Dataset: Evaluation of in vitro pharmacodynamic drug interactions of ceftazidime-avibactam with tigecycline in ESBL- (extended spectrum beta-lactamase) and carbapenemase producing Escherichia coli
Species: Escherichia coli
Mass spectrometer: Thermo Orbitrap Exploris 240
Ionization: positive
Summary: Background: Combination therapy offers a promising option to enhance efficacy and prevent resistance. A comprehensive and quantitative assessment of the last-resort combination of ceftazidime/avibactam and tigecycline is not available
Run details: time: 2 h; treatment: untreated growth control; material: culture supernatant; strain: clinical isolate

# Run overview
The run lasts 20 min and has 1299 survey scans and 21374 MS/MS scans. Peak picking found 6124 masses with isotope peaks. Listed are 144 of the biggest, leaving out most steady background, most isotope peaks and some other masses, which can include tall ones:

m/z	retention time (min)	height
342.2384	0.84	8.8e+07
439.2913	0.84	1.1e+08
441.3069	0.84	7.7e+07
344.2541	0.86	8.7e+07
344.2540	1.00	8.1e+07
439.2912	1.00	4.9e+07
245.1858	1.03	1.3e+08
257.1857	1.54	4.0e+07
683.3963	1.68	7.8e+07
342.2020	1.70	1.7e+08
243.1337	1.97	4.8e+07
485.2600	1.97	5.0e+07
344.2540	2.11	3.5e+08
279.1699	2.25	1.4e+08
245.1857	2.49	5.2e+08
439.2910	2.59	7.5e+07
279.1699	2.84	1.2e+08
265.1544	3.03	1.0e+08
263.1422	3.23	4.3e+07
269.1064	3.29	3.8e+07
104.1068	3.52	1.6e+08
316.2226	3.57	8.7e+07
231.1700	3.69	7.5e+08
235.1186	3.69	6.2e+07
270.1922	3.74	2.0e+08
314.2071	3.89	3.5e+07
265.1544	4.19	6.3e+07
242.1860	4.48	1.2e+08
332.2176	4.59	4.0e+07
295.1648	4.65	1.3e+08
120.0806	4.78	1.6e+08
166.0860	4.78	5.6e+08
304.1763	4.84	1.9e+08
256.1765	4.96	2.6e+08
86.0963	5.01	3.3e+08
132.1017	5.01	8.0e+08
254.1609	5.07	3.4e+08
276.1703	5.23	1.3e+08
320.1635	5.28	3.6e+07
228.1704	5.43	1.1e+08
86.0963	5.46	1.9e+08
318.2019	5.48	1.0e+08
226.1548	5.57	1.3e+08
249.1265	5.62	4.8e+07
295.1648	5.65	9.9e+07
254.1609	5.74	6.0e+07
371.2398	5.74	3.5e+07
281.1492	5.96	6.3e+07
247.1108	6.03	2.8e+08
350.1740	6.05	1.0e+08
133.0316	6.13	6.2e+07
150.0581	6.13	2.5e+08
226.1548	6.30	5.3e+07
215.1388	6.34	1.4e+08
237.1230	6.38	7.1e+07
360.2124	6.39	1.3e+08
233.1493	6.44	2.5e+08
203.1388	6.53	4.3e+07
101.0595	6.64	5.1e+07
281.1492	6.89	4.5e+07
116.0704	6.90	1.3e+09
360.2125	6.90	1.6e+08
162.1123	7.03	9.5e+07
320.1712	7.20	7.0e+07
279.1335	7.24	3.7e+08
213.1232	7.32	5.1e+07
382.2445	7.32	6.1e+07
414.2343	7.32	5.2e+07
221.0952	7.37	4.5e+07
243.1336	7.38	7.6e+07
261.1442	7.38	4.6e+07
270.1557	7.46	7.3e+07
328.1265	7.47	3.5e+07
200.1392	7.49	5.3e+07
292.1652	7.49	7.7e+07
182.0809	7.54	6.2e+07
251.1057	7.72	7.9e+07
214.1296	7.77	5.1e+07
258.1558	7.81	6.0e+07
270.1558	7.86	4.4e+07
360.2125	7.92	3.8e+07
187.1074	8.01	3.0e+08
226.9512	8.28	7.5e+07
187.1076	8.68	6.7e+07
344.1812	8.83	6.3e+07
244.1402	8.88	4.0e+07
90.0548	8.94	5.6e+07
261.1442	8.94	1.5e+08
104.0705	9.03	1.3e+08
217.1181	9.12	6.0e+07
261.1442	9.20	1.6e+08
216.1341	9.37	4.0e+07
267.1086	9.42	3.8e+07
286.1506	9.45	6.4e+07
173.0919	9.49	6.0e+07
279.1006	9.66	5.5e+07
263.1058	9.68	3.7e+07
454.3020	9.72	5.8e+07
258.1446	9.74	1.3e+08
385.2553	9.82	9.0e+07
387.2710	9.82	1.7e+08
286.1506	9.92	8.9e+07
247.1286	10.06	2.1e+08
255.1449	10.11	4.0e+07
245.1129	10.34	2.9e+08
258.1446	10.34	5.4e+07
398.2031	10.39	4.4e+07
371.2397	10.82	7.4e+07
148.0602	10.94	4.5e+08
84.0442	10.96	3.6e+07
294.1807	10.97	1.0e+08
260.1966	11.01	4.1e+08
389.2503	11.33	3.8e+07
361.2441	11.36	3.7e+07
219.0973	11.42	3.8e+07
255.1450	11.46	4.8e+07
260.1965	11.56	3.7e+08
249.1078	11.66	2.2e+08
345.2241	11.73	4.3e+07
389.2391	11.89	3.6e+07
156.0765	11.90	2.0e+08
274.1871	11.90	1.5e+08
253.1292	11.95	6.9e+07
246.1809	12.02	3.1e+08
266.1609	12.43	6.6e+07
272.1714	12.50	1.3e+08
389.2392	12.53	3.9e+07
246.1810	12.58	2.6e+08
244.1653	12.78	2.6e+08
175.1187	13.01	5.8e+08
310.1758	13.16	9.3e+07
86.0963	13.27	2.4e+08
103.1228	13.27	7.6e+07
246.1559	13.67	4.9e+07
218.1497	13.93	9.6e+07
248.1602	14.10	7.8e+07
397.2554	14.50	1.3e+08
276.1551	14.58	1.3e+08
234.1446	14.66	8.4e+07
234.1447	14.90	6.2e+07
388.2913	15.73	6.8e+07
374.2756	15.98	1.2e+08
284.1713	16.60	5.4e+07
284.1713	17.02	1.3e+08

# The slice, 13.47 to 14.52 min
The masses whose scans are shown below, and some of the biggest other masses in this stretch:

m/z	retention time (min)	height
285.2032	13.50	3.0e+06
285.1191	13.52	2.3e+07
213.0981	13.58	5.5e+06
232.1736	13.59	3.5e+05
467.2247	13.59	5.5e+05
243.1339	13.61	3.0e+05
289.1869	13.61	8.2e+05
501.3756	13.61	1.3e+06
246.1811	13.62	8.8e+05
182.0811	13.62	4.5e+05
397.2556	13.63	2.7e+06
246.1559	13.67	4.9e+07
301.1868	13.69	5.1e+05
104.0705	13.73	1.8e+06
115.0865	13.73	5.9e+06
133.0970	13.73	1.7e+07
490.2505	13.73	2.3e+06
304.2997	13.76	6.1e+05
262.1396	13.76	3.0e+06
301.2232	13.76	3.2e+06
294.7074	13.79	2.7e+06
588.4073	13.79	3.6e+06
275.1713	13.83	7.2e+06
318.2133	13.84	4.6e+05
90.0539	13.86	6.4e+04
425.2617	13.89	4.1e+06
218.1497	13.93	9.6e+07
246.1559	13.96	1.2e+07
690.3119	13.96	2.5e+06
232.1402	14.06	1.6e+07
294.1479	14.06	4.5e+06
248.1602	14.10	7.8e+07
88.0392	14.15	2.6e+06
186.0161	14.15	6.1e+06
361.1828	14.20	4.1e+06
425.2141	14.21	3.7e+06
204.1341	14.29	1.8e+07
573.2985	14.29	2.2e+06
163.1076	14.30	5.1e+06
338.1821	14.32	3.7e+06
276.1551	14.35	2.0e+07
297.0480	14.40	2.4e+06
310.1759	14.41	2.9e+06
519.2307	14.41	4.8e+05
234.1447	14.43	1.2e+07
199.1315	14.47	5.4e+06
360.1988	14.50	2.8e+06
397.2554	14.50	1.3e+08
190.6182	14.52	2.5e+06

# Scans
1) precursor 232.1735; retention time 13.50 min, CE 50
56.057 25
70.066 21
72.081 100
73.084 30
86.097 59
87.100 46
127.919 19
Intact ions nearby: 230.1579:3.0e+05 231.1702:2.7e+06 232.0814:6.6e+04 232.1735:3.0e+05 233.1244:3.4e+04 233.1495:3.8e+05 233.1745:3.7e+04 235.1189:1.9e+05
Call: [M+H]+ of C11H22N2O3; a weak lead is ValylIsoleucine, CCC(C)C(NC(=O)C(N)C(C)C)C(=O)O or something close to it. The selected precursor is its M+1 isotope peak.

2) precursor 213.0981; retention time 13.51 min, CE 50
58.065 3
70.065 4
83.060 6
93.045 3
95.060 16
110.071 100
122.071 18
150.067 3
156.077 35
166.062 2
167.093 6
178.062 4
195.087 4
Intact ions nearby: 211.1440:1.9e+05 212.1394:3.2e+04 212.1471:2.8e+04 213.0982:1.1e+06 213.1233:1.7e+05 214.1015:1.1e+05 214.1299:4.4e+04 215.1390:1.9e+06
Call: [M+H]+ of C8H12N4O3; probably Gly-his, NCC(=O)NC(Cc1cnc[nH]1)C(=O)O or a near isomer. Class: Carboxylic acids and derivatives.
Assigned peaks: 83.060 = C4H7N2+; 95.060 = C5H7N2+; 110.071 = C5H8N3+; 122.071 = C6H8N3+ loss of C2H5NO3; 156.077 = C6H10N3O2+ loss of C2H3NO; 167.093 = C7H11N4O+ loss of CH2O2; 178.062 = C8H8N3O2+ loss of H2O + NH3; 195.087 = C8H11N4O2+ loss of H2O

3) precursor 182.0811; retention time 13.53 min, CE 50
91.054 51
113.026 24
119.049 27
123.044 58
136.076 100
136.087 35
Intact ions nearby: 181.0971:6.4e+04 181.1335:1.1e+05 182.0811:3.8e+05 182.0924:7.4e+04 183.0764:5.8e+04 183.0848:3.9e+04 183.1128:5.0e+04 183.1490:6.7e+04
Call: Likely Tyrosine, NC(Cc1ccc(O)cc1)C(=O)O (C9H11NO3, [M+H]+). Class: Carboxylic acids and derivatives.
Assigned peaks: 91.054 = C7H7+ benzyl/tropylium; 119.049 = C8H7O+ loss of CH5NO2; 123.044 = C7H7O2+ loss of C2H5NO; 136.076 = C8H10NO+ tyrosine immonium
Possible structures for C9H11NO3 [M+H]+ (probability): 0.89 Tyrosine, NC(Cc1ccc(O)cc1)C(=O)O; 0.11 other

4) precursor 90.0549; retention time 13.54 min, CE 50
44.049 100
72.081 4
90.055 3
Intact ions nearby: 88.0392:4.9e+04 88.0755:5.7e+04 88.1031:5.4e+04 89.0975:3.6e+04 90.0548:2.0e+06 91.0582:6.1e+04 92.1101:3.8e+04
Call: Ion C3H8NO2+, likely [M+H]+ of C3H7NO2; structure open. Class: Carboxylic acids and derivatives. A better scan would help confirm this.
Assigned peaks: 44.049 = C2H6N+ loss of CH2O2; 90.055 = precursor
Possible structures for C3H7NO2 [M+H]+ (probability): 0.46 Alanine, CC(N)C(=O)O; 0.12 Sarcosine, CNCC(=O)O; 0.42 other

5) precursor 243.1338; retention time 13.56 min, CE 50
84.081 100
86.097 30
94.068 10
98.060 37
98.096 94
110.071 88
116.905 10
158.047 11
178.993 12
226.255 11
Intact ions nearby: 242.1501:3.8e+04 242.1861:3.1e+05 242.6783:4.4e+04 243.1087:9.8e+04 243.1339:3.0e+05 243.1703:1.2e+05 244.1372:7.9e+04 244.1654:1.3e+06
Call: Composition C11H19N2O4+; not identified further. A better scan would help confirm this.
Assigned peaks: 84.081 = C5H10N+; 86.097 = C5H12N+; 98.060 = C5H8NO+; 98.096 = C6H12N+

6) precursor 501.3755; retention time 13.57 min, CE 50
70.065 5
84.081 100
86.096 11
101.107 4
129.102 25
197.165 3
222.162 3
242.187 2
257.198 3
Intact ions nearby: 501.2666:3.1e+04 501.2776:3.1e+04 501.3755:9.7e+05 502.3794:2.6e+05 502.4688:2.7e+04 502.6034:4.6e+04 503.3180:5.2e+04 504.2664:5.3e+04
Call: Composition C24H49N6O5+; not identified further. Class: Polypeptides.
Assigned peaks: 70.065 = C4H8N+; 84.081 = C5H10N+; 86.096 = C5H12N+; 129.102 = C6H13N2O+

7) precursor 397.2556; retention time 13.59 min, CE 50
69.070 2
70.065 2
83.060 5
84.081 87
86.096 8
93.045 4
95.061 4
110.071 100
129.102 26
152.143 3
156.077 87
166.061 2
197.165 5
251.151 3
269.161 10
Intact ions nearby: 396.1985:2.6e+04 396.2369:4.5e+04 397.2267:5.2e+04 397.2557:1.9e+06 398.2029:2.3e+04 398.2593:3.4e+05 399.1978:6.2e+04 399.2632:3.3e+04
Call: [M+H]+ of C18H32N6O4; a weak lead is CC(C)CC(NC(=O)C(Cc1cnc[nH]1)NC(=O)C(N)CCCCN)C(=O)O or something close to it. Class: Polypeptides.
Assigned peaks: 83.060 = C4H7N2+; 84.081 = C5H10N+; 86.096 = C5H12N+; 95.061 = C5H7N2+; 110.071 = C5H8N3+; 129.102 = C6H13N2O+; 156.077 = C6H10N3O2+; 197.165 = C11H21N2O+; 269.161 = C12H21N4O3+

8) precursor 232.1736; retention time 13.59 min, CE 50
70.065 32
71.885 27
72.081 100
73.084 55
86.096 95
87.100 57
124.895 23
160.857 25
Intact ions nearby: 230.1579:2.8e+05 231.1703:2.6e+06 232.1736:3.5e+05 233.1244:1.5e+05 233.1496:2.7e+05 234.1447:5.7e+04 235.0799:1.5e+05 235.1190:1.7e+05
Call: [M+H]+ of C11H22N2O3; a weak lead is ValylIsoleucine, CCC(C)C(NC(=O)C(N)C(C)C)C(=O)O or something close to it. Class: Carboxylic acids and derivatives. The selected precursor is its M+1 isotope peak.

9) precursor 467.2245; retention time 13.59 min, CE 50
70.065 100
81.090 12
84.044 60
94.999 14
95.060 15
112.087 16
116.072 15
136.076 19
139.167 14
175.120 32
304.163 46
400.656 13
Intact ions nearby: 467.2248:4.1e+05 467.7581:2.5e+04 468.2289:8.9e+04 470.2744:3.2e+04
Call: [M+H]+ of C20H30N6O7; a weak lead is Arg-Glu-Tyr, NC(N)=NCCCC(N)C(=O)NC(CCC(=O)O)C(=O)NC(Cc1ccc(O)cc1)C(=O)O or something close to it. Class: Polypeptides.
Assigned peaks: 70.065 = C4H8N+; 84.044 = C4H6NO+; 94.999 = C4HNO2+•; 95.060 = C5H7N2+; 112.087 = C5H10N3+; 136.076 = C8H10NO+; 175.120 = C6H15N4O2+
Possible structures for C20H30N6O7 [M+H]+ (probability): 0.23 Arg-Glu-Tyr, NC(N)=NCCCC(N)C(=O)NC(CCC(=O)O)C(=O)NC(Cc1ccc(O)cc1)C(=O)O; 0.03 Glu-Arg-Tyr, NC(N)=NCCCC(NC(=O)C(N)CCC(=O)O)C(=O)NC(Cc1ccc(O)cc1)C(=O)O; 0.74 other

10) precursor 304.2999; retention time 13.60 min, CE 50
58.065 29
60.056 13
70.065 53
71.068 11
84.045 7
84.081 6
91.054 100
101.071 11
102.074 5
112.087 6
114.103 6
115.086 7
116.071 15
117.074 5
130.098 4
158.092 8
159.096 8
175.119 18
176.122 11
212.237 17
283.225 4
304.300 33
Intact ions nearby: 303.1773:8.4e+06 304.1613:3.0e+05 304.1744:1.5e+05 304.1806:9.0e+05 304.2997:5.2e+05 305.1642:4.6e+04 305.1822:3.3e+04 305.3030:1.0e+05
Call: Composition C21H38N+; not identified further. Class: Benzene and substituted derivatives. A better scan would help confirm this. The spectrum may be mixed.
Assigned peaks: 58.065 = C3H8N+; 70.065 = C4H8N+; 84.081 = C5H10N+; 91.054 = C7H7+; 212.237 = C14H30N+ loss of C7H8; 304.300 = precursor

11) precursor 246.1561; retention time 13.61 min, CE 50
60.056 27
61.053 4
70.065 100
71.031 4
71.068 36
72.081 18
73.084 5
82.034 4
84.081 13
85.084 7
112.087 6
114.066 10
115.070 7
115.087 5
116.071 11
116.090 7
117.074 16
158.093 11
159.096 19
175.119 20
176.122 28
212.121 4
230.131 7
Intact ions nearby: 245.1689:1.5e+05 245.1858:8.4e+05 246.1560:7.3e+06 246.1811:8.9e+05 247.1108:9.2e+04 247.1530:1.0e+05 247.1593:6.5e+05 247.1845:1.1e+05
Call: Ion C9H20N5O3+, likely [M+H]+ of C9H19N5O3; structure open. Class: Carboxylic acids and derivatives.
Assigned peaks: 70.065 = C4H8N+; 72.081 = C4H10N+; 84.081 = C5H10N+; 112.087 = C5H10N3+; 114.066 = C4H8N3O+; 115.087 = C5H11N2O+; 116.071 = C5H10NO2+; 158.093 = C6H12N3O2+ loss of C3H8N2O; 175.119 = C6H15N4O2+ loss of C3H5NO
Possible structures for C9H19N5O3 [M+H]+ (probability): 0.09 Arginylalanine, CC(NC(=O)C(N)CCCNC(=N)N)C(=O)O; 0.07 alanylarginine, CC(N)C(=O)NC(CCCN=C(N)N)C(=O)O; 0.84 other

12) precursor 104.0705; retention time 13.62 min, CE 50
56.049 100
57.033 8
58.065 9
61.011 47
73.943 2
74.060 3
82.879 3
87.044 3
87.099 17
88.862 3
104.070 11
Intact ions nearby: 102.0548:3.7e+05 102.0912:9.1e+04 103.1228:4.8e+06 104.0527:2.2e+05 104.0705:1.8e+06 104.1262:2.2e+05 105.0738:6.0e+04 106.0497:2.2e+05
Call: Ion C4H10NO2+, likely [M+H]+ of C4H9NO2; structure open.
Assigned peaks: 56.049 = C3H6N+ loss of CH4O2; 57.033 = C3H5O+ loss of CH5NO; 58.065 = C3H8N+ loss of CH2O2; 104.070 = precursor
Possible structures for C4H9NO2 [M+H]+ (probability): 0.11 (3-aminooxetan-3-yl)methanol, NC1(CO)COC1; 0.89 other

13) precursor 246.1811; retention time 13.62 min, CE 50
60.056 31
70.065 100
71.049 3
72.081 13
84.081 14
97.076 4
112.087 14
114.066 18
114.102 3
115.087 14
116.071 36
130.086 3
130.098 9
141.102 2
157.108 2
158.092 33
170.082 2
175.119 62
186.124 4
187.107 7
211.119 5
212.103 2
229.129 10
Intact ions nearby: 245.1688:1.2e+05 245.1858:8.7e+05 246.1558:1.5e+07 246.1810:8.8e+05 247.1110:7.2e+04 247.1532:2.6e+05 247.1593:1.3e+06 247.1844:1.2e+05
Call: Ion C11H24N3O3+, likely [M+H]+ of C11H23N3O3; structure open. Class: Carboxylic acids and derivatives. The spectrum may be mixed.
Assigned peaks: 70.065 = C4H8N+; 72.081 = C4H10N+; 84.081 = C5H10N+; 112.087 = C5H10N3+; 114.066 = C4H8N3O+; 115.087 = C5H11N2O+; 116.071 = C5H10NO2+; 130.098 = C5H12N3O+; 158.092 = C6H12N3O2+ loss of C5H12O; 187.107 = C8H15N2O3+ loss of C3H9N

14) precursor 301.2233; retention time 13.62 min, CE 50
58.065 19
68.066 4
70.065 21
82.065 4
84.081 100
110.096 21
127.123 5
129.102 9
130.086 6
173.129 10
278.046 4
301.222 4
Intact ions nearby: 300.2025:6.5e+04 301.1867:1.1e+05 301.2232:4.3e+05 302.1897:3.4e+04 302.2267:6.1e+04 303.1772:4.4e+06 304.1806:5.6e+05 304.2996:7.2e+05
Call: Ion C14H29N4O3+, likely [M+H]+ of C14H28N4O3; structure open.
Assigned peaks: 58.065 = C3H8N+; 70.065 = C4H8N+; 82.065 = C5H8N+; 84.081 = C5H10N+; 110.096 = C7H12N+; 127.123 = C7H15N2+; 129.102 = C6H13N2O+; 130.086 = C6H12NO2+; 173.129 = C8H17N2O2+; 301.222 = precursor

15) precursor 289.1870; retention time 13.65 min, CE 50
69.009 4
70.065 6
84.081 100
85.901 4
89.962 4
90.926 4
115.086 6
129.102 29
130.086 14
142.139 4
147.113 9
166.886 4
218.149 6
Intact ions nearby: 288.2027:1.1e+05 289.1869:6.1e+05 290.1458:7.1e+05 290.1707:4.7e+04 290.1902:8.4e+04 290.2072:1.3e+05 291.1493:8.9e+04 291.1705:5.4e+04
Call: Ion C12H25N4O4+, likely [M+H]+ of C12H24N4O4; structure open.
Assigned peaks: 69.009 = C2HN2O+; 70.065 = C4H8N+; 84.081 = C5H10N+; 115.086 = C5H11N2O+; 129.102 = C6H13N2O+; 130.086 = C6H12NO2+; 147.113 = C6H15N2O2+; 218.149 = C9H20N3O3+ loss of C3H5NO
Possible structures for C12H24N4O4 [M+H]+ (probability): 0.42 alanylalanyllysine, CC(N)C(=O)NC(C)C(=O)NC(CCCCN)C(=O)O; 0.58 other

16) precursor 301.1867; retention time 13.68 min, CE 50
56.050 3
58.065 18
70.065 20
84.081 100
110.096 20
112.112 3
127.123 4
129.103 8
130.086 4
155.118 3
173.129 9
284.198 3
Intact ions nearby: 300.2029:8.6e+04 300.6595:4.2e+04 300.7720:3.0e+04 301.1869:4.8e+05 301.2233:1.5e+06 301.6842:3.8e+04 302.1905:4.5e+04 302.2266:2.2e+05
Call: Ion C13H25N4O4+, likely [M+H]+ of C13H24N4O4; structure open.
Assigned peaks: 58.065 = C3H8N+; 70.065 = C4H8N+; 84.081 = C5H10N+; 110.096 = C7H12N+; 127.123 = C7H15N2+; 129.103 = C6H13N2O+; 173.129 = C8H17N2O2+

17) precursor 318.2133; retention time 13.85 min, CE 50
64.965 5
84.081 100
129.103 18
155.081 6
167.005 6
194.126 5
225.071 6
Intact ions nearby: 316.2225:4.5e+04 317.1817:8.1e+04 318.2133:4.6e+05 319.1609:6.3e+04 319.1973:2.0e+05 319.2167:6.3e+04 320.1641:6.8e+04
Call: Composition C13H28N5O4+; not identified further. This ion alone may not settle the call.
Assigned peaks: 84.081 = C5H10N+; 129.103 = C6H13N2O+; 155.081 = C7H11N2O2+; 194.126 = C5H16N5O3+

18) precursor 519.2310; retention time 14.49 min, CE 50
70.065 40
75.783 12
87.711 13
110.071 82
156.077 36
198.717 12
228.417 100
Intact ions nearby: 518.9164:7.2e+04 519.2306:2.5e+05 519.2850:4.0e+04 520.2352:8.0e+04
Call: Composition C22H31N8O7+; not identified further. Class: Carboxylic acids and derivatives. A better scan would help confirm this.
Assigned peaks: 70.065 = C4H8N+; 110.071 = C5H8N3+; 156.077 = C6H10N3O2+

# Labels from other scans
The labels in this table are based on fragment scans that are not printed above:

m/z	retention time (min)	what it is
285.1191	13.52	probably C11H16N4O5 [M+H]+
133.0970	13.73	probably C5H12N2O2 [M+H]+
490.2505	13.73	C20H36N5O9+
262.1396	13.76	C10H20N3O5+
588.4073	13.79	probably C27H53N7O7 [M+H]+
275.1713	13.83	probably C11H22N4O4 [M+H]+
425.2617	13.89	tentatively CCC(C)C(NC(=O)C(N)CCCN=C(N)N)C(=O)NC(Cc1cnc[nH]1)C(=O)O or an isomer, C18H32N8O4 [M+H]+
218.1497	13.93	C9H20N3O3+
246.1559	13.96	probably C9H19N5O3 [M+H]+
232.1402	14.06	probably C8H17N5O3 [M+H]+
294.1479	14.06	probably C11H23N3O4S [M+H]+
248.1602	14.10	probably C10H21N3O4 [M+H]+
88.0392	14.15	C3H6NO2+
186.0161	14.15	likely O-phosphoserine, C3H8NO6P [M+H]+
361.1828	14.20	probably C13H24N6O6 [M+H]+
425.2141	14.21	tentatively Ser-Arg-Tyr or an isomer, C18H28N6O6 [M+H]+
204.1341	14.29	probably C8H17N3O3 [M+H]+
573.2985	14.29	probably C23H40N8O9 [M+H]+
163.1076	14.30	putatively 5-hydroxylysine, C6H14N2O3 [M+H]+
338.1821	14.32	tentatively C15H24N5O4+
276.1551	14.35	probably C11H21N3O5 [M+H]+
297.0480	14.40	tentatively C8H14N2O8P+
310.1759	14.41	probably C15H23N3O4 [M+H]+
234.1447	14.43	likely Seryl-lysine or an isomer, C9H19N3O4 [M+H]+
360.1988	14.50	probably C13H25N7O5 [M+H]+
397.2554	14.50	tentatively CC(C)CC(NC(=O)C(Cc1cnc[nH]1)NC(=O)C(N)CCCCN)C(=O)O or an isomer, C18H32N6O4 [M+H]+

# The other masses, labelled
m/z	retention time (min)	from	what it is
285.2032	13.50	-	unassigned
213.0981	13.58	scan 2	likely Gly-his or an isomer, C8H12N4O3 [M+H]+
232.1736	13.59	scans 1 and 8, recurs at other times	perhaps an isotope peak of C11H23N2O3+ (perhaps background, or a peak's tail)
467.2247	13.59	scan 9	tentatively Arg-Glu-Tyr or an isomer, C20H30N6O7 [M+H]+
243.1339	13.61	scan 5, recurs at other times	probably C11H19N2O4+ (perhaps background, or a peak's tail)
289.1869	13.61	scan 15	probably C12H24N4O4 [M+H]+
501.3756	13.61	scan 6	C24H49N6O5+
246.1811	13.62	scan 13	probably C11H23N3O3 [M+H]+ (the spectrum may be mixed)
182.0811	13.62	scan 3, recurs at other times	likely Tyrosine, C9H11NO3 [M+H]+ (perhaps background, or a peak's tail)
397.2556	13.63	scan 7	tentatively CC(C)CC(NC(=O)C(Cc1cnc[nH]1)NC(=O)C(N)CCCCN)C(=O)O or an isomer, C18H32N6O4 [M+H]+
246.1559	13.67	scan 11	probably C9H19N5O3 [M+H]+
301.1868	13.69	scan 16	probably C13H24N4O4 [M+H]+
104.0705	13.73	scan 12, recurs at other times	probably C4H9NO2 [M+H]+ (perhaps background, or a peak's tail)
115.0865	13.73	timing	probably [M+H-H2O]+ of the molecule that gives 133.0970 (C5H12N2O2)
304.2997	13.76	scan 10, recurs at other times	probably C21H38N+ (the spectrum may be mixed) (perhaps background, or a peak's tail)
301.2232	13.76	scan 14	probably C14H28N4O3 [M+H]+
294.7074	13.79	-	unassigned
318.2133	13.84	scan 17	probably C13H28N5O4+
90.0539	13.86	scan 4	probably C3H7NO2 [M+H]+
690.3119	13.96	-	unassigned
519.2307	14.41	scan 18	probably C22H31N8O7+
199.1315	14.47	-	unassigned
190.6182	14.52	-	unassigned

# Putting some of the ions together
- At 13.73 min, 2 masses probably come from one molecule, C5H12N2O2: 133.0970 [M+H]+ and 115.0865 [M+H-H2O]+.